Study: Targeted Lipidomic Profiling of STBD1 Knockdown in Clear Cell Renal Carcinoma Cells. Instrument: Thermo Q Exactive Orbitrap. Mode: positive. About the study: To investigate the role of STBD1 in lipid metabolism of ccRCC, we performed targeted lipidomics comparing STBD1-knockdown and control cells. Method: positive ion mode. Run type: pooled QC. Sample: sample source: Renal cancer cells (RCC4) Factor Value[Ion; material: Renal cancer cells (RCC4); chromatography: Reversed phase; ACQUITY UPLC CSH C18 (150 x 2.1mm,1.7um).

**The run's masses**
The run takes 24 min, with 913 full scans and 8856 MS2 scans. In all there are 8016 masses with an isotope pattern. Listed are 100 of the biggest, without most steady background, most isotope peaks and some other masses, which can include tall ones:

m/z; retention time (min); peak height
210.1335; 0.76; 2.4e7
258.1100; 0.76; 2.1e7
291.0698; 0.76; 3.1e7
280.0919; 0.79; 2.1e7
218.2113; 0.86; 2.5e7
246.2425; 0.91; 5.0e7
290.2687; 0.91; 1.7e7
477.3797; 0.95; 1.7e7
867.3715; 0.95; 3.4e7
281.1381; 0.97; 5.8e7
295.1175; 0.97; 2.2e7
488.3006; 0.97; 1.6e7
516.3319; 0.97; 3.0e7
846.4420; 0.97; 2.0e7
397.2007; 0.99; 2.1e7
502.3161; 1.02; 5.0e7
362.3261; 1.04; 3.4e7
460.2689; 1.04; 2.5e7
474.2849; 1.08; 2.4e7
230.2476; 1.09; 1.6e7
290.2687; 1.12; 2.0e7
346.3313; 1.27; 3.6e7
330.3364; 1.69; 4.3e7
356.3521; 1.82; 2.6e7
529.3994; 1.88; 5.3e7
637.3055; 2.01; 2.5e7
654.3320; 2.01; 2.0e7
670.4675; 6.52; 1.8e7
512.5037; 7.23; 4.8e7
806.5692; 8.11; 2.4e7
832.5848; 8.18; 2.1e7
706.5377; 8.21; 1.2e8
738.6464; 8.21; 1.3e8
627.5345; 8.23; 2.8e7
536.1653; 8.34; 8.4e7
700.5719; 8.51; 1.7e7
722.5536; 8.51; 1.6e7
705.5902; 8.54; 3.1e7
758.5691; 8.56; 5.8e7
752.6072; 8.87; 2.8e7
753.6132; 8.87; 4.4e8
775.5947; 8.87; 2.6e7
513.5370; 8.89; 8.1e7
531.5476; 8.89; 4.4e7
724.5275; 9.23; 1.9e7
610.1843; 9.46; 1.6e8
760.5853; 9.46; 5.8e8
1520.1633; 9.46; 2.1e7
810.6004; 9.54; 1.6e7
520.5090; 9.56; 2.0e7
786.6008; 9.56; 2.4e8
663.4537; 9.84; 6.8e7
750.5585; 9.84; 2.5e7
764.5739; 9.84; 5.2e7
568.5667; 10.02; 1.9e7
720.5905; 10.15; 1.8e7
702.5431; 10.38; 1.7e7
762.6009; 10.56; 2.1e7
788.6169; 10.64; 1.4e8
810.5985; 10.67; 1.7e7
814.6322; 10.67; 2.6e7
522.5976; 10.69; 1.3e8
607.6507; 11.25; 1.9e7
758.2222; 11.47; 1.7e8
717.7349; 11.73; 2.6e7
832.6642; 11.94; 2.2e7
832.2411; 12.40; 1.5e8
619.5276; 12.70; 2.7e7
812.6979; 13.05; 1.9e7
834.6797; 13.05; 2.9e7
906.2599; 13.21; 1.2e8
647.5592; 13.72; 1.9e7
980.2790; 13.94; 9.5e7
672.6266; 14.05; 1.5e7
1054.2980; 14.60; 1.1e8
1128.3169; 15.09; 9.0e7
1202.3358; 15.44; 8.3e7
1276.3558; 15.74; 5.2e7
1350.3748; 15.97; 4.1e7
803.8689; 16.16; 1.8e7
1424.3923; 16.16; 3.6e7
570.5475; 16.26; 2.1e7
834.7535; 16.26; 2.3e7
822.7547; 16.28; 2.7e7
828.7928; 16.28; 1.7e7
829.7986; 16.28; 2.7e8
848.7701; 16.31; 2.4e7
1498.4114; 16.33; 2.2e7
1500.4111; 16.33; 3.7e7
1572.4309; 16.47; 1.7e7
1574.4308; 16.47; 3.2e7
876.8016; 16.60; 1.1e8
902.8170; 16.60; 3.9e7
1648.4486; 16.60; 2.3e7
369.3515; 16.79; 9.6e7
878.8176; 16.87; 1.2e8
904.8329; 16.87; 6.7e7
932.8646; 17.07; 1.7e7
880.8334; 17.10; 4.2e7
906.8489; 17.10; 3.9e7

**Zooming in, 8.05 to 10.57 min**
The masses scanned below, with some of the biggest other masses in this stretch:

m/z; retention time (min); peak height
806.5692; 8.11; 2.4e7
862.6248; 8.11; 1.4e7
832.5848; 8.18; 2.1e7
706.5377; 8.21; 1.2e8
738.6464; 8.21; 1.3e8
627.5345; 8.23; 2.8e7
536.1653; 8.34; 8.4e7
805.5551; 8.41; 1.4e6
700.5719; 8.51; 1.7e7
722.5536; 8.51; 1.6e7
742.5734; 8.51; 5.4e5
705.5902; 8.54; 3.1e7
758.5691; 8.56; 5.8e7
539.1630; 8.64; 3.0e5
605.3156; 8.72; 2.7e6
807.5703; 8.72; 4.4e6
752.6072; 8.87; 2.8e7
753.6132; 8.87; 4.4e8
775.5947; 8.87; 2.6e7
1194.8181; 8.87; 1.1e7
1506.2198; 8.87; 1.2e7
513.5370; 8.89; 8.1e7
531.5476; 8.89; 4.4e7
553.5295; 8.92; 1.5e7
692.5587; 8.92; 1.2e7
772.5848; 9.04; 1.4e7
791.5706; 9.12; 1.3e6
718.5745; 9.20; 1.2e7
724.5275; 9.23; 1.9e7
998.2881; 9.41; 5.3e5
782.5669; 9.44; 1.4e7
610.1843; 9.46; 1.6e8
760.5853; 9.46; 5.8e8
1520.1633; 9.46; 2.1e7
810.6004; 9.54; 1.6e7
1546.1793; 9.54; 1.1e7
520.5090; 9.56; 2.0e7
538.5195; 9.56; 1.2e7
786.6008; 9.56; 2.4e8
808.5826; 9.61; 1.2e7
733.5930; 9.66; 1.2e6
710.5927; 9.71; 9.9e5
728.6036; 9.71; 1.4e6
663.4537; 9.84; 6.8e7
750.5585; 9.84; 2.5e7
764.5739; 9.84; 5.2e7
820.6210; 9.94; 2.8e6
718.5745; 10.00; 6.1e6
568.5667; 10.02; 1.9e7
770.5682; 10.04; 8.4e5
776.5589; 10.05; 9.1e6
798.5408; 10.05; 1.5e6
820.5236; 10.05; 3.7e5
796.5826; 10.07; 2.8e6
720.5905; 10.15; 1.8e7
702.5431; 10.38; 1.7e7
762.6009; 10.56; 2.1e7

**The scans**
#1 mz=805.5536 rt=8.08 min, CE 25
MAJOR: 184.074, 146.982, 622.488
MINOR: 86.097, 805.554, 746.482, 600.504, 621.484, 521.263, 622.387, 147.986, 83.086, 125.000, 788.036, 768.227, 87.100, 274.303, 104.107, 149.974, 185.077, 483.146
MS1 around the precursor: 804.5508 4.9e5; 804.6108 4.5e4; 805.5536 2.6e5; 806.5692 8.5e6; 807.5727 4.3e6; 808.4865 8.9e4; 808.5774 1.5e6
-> Neutral losses: C3H9N to 746.482. Composition C44H80NNaO8P+; not identified further. What was isolated is the M+1 isotope of that ion.

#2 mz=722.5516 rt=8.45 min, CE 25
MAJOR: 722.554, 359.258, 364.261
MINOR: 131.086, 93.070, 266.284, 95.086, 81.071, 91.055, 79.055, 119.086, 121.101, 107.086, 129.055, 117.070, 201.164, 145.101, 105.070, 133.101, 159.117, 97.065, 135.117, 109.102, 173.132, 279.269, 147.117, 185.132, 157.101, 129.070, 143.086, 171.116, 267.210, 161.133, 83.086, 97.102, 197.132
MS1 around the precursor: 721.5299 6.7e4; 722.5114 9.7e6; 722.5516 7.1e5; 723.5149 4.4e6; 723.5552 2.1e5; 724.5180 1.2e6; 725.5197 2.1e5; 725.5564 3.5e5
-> Tentatively the lipid HexCer 34:1;O2 (C40H77NO8, [M+Na]+). Another ion of the same compound would help confirm this. The spectrum may be mixed.

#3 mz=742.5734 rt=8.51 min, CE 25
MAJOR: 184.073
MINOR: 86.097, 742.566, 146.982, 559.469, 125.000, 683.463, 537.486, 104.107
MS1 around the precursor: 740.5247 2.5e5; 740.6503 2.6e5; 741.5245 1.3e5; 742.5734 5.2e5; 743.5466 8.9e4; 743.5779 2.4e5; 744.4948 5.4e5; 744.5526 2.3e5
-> Fragment formulas: 184.073 C5H15NO4P+, 86.097 C5H12N+. Probably PC O-34:3, C42H80NO7P, as [M+H]+.

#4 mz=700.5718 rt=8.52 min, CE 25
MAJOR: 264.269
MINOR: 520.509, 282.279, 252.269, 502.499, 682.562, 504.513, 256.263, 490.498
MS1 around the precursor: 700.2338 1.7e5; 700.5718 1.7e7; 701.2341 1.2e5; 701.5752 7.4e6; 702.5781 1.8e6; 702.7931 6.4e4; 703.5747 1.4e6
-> Appears at about the same time as scan 2, and together they fit one molecule, C40H77NO8, as [M+Na]+ there and [M+H]+ here. The fragments point to hexosylceramide: HexCer 18:1;O2/16:0, C40H77NO8, [M+H]+. Double-bond positions are not determined.

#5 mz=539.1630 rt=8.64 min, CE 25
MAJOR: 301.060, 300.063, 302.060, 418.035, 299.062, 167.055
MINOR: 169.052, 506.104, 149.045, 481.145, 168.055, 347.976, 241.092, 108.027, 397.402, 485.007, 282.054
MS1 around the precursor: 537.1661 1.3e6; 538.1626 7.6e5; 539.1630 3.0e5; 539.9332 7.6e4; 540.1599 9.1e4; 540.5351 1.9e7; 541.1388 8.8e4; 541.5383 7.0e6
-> Fragments with one fitting formula: 169.052 C9H5N4+, 149.045 C5H9O5+. Formula: undetermined. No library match.

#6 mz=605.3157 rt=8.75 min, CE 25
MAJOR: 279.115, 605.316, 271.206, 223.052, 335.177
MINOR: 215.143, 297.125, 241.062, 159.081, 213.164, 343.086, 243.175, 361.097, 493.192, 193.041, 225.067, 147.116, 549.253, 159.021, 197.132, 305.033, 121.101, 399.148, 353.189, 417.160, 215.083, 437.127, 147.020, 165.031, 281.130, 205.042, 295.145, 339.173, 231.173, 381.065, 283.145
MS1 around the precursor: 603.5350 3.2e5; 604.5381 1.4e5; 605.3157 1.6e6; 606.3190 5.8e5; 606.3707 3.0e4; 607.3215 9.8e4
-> Assigned product ions: 335.177 C12H33O6P2+, 223.052 C11H12O3P+, 215.143 C15H19O+. Likely Bis (2,4-di-tert-butylphenyl) pentaerythritol diphosphite, CC(C)(C)c1ccc(OP2OCC3(CO2)COP(Oc2ccc(C(C)(C)C)cc2C(C)(C)C)OC3)c(C(C)(C)C)c1 (C33H50O6P2, [M+H]+).

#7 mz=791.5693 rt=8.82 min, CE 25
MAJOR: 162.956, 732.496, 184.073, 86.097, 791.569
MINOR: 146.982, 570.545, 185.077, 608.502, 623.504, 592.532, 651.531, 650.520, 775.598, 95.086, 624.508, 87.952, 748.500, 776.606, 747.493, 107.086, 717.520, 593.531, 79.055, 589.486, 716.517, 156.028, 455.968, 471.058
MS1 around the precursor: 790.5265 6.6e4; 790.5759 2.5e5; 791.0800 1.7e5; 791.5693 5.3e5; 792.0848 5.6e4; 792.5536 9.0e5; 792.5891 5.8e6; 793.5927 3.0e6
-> Ion formula probably C45H80N2O7P+. Another ion of the same compound would help confirm this.

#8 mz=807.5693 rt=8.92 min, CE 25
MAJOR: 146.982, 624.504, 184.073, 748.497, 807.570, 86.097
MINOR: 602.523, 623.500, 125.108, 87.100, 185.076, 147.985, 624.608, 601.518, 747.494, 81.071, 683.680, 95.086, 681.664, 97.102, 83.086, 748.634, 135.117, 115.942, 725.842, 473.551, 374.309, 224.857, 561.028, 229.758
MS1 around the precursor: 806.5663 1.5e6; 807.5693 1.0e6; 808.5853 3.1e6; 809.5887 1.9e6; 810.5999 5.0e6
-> Probably PC O-36:4;O, C44H82NO8P, as [M+Na]+. What was isolated is the M+1 isotope of that ion.

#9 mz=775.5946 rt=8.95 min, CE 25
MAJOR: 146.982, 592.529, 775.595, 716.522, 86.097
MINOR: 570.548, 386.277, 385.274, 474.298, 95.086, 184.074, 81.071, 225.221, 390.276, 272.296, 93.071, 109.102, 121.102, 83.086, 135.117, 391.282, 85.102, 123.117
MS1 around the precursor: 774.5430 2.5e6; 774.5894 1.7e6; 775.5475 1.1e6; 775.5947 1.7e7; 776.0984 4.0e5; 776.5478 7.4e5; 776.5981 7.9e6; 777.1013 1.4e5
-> Ion formula probably C42H84N2O8P+. Another ion of the same compound would help confirm this.

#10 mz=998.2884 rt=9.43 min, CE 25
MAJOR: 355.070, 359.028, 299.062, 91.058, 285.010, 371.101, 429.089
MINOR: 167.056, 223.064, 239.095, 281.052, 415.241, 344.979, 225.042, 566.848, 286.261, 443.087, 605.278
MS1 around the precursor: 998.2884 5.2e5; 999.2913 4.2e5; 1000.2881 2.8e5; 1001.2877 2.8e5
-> Likely siloxane background ion.

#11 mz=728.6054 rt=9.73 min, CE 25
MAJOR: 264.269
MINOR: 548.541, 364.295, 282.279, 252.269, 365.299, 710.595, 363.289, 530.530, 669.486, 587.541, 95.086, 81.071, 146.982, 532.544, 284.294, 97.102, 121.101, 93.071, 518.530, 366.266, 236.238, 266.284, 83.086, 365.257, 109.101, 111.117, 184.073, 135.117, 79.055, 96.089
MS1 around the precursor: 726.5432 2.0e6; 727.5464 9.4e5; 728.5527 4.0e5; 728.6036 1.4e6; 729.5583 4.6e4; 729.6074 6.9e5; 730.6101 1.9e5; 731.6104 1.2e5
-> Assigned product ions: 710.595 C42H80NO7+, 548.541 C36H70NO2+, 530.530 C36H68NO+. Level 3: HexCer 18:1;O2/18:0 | C42H81NO8 | [M+H]+.

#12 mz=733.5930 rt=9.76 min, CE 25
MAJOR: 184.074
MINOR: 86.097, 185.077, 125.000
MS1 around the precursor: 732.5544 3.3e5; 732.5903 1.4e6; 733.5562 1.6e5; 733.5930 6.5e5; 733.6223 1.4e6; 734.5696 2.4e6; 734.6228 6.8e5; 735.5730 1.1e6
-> Lipid PC O-33:1 (C41H82NO7P, [M+H]+); chains and positions are not fixed. What was isolated is the M+1 isotope of that ion. The spectrum may be mixed.

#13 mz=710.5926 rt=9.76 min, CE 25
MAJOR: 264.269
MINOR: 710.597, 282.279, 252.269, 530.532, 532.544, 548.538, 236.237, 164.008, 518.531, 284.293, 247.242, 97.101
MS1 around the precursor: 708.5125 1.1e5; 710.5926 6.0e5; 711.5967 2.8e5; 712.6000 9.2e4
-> Comes out with scan 11, and the two masses fit one molecule, C42H81NO8, as [M+H]+ there and [M+H-H2O]+ here. The ion is then C42H80NO7+.

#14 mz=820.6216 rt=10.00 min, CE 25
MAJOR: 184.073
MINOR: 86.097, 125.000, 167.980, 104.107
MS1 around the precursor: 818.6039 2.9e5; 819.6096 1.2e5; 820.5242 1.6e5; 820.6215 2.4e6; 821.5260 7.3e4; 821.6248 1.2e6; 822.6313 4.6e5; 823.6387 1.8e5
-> ether phosphatidylcholine; PC O-40:6; C48H86NO7P; [M+H]+. Only the total of carbons and double bonds is known.

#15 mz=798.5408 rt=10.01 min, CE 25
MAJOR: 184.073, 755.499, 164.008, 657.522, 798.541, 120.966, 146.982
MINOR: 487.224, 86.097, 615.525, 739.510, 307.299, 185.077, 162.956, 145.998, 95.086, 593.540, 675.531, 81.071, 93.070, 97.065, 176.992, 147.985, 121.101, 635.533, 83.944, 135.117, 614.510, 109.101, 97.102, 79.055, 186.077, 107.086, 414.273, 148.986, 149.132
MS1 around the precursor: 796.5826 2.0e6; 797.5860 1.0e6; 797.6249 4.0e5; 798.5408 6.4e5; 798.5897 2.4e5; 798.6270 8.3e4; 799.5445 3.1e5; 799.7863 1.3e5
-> Fragments: 487.224 C25H37NaO6P+, 164.008 C2H8NNaO4P+, 146.982 C2H5NaO4P+. Composition C45H78NNaO7P+; not identified further.

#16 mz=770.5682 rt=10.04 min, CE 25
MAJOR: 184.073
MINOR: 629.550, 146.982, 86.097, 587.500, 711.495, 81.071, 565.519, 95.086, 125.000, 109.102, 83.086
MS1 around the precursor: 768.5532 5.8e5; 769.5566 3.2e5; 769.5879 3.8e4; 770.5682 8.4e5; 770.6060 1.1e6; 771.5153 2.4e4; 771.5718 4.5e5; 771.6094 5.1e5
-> Fragments: 184.073 C5H15NO4P+, 86.097 C5H12N+. Composition C43H81NO8P+; not identified further.

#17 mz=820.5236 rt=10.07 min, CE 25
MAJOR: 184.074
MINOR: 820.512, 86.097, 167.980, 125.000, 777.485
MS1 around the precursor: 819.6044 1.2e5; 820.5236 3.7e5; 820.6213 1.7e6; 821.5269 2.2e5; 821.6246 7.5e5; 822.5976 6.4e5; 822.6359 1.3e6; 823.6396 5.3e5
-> Appears at about the same time as scan 15, and together they fit one molecule, C45H78NO7P, as [M+Na]+ there and [M+2Na-H]+ here. From this scan alone: Composition C42H81KNNaO8P+; not identified further. Another ion of the same compound would help confirm this.

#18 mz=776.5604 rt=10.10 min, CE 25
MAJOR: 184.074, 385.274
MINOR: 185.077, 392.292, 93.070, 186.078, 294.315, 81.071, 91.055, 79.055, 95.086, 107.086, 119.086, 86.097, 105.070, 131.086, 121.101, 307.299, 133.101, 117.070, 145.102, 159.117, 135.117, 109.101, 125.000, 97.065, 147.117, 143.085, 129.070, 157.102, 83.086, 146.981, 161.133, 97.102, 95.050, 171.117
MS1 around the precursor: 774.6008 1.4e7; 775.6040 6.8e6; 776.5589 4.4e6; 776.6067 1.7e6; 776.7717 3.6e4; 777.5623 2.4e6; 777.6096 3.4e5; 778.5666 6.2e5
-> Appears at about the same time as scan 15, and the two masses fit one molecule, C45H78NO7P, as [M+Na]+ there and [M+H]+ here. So this ion is probably C45H79NO7P+.

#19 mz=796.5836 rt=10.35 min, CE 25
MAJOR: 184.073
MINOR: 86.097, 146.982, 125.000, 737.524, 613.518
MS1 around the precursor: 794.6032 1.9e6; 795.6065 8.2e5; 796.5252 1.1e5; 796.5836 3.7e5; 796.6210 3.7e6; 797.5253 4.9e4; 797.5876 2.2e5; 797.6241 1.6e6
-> Peaks explained: 184.073 C5H15NO4P+, 86.097 C5H12N+. Ion C45H83NO8P+, likely [M+H]+ of C45H82NO8P; structure open.

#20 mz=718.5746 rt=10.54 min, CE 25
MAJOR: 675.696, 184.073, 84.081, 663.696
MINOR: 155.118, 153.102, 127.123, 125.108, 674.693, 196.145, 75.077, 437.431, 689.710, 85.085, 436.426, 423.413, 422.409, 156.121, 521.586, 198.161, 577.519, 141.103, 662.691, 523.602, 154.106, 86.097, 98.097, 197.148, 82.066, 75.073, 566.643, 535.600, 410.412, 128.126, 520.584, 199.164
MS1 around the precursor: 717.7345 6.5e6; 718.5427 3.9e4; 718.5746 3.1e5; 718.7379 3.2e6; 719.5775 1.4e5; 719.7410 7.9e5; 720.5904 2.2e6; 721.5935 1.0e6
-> Peaks explained: 184.073 C5H15NO4P+, 84.081 C5H10N+. Ion formula probably C40H81NO7P+. The spectrum may be mixed.

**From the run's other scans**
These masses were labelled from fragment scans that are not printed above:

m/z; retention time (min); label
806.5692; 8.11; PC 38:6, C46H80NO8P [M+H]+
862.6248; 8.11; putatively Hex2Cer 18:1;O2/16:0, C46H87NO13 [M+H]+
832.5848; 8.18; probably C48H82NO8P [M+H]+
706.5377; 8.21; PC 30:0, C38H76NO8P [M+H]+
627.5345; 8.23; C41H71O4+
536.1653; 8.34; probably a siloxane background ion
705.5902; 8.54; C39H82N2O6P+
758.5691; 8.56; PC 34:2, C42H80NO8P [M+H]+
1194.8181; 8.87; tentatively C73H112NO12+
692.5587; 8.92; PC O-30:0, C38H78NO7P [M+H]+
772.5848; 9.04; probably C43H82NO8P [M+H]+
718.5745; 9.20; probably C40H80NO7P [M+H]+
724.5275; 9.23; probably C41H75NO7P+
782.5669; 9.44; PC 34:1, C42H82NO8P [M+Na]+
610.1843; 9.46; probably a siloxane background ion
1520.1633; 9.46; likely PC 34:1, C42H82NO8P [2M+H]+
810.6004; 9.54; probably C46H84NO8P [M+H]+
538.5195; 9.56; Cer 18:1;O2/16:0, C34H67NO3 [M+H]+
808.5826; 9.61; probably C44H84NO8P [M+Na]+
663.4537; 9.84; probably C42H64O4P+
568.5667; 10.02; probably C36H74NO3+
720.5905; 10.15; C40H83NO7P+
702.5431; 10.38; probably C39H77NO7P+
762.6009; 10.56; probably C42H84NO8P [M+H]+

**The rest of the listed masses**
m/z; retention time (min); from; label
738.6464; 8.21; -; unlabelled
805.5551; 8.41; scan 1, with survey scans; probably an isotope peak of 804.5511
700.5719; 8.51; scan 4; HexCer 18:1;O2/16:0, C40H77NO8 [M+H]+
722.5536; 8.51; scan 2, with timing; probably [M+Na]+ of the molecule that gives 700.5719 (HexCer 18:1;O2/16:0)
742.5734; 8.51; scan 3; likely PC O-34:3, C42H80NO7P [M+H]+
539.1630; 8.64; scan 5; unlabelled
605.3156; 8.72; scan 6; likely Bis (2,4-di-tert-butylphenyl) pentaerythritol diphosphite, C33H50O6P2 [M+H]+, usually a lab contaminant
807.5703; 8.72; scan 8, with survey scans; probably an isotope peak of 806.5668
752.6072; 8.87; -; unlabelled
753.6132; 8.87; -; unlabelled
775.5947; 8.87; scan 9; tentatively C42H84N2O8P+
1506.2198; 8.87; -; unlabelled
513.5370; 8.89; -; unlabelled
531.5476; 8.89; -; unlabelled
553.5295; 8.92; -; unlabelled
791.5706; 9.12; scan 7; tentatively C45H80N2O7P+
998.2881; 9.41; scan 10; probably a siloxane background ion
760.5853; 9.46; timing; probably [M+H]+ of the molecule that gives 782.5669 (PC 34:1)
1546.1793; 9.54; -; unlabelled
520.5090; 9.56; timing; probably [M+H-H2O]+ of the molecule that gives 538.5195 (Cer 18:1;O2/16:0)
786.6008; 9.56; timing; probably [M+H]+ of the molecule that gives 808.5826 (C44H84NO8P)
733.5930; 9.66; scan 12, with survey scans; probably an isotope peak of 732.5900
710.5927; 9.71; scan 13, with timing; probably [M+H-H2O]+ of the molecule that gives 728.6036 (HexCer 18:1;O2/18:0)
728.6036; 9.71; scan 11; HexCer 18:1;O2/18:0, C42H81NO8 [M+H]+
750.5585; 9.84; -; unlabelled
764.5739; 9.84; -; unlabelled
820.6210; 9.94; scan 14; PC O-40:6, C48H86NO7P [M+H]+
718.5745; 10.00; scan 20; tentatively C40H81NO7P+ (the spectrum may be mixed)
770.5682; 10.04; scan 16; C43H81NO8P+
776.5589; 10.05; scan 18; C45H79NO7P+, which with 798.5408 fits [M+H]+ of C45H78NO7P
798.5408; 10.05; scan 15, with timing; probably [M+Na]+ of the molecule that gives 776.5589 (C45H78NO7P)
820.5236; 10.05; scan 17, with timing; probably C42H81KNNaO8P+, though it may just be [M+2Na-H]+ of the molecule that gives 776.5589 (C45H78NO7P)
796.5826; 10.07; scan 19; probably C45H82NO8P [M+H]+

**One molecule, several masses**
- At 8.51 min, 2 masses probably come from one molecule, HexCer 18:1;O2/16:0 (C40H77NO8): 700.5719 [M+H]+ and 722.5536 [M+Na]+.
- At 9.44 min, 2 masses probably come from one molecule, PC 34:1 (C42H82NO8P): 782.5669 [M+Na]+ and 760.5853 [M+H]+.
- At 9.56 min, 2 masses probably come from one molecule, Cer 18:1;O2/16:0 (C34H67NO3): 538.5195 [M+H]+ and 520.5090 [M+H-H2O]+.
- At 9.61 min, 2 masses probably come from one molecule, C44H84NO8P: 808.5826 [M+Na]+ and 786.6008 [M+H]+.
- At 9.71 min, 2 masses probably come from one molecule, HexCer 18:1;O2/18:0 (C42H81NO8): 728.6036 [M+H]+ and 710.5927 [M+H-H2O]+.
- At 10.05 min, 2 masses probably come from one molecule, C45H78NO7P: 776.5589 [M+H]+ and 798.5408 [M+Na]+.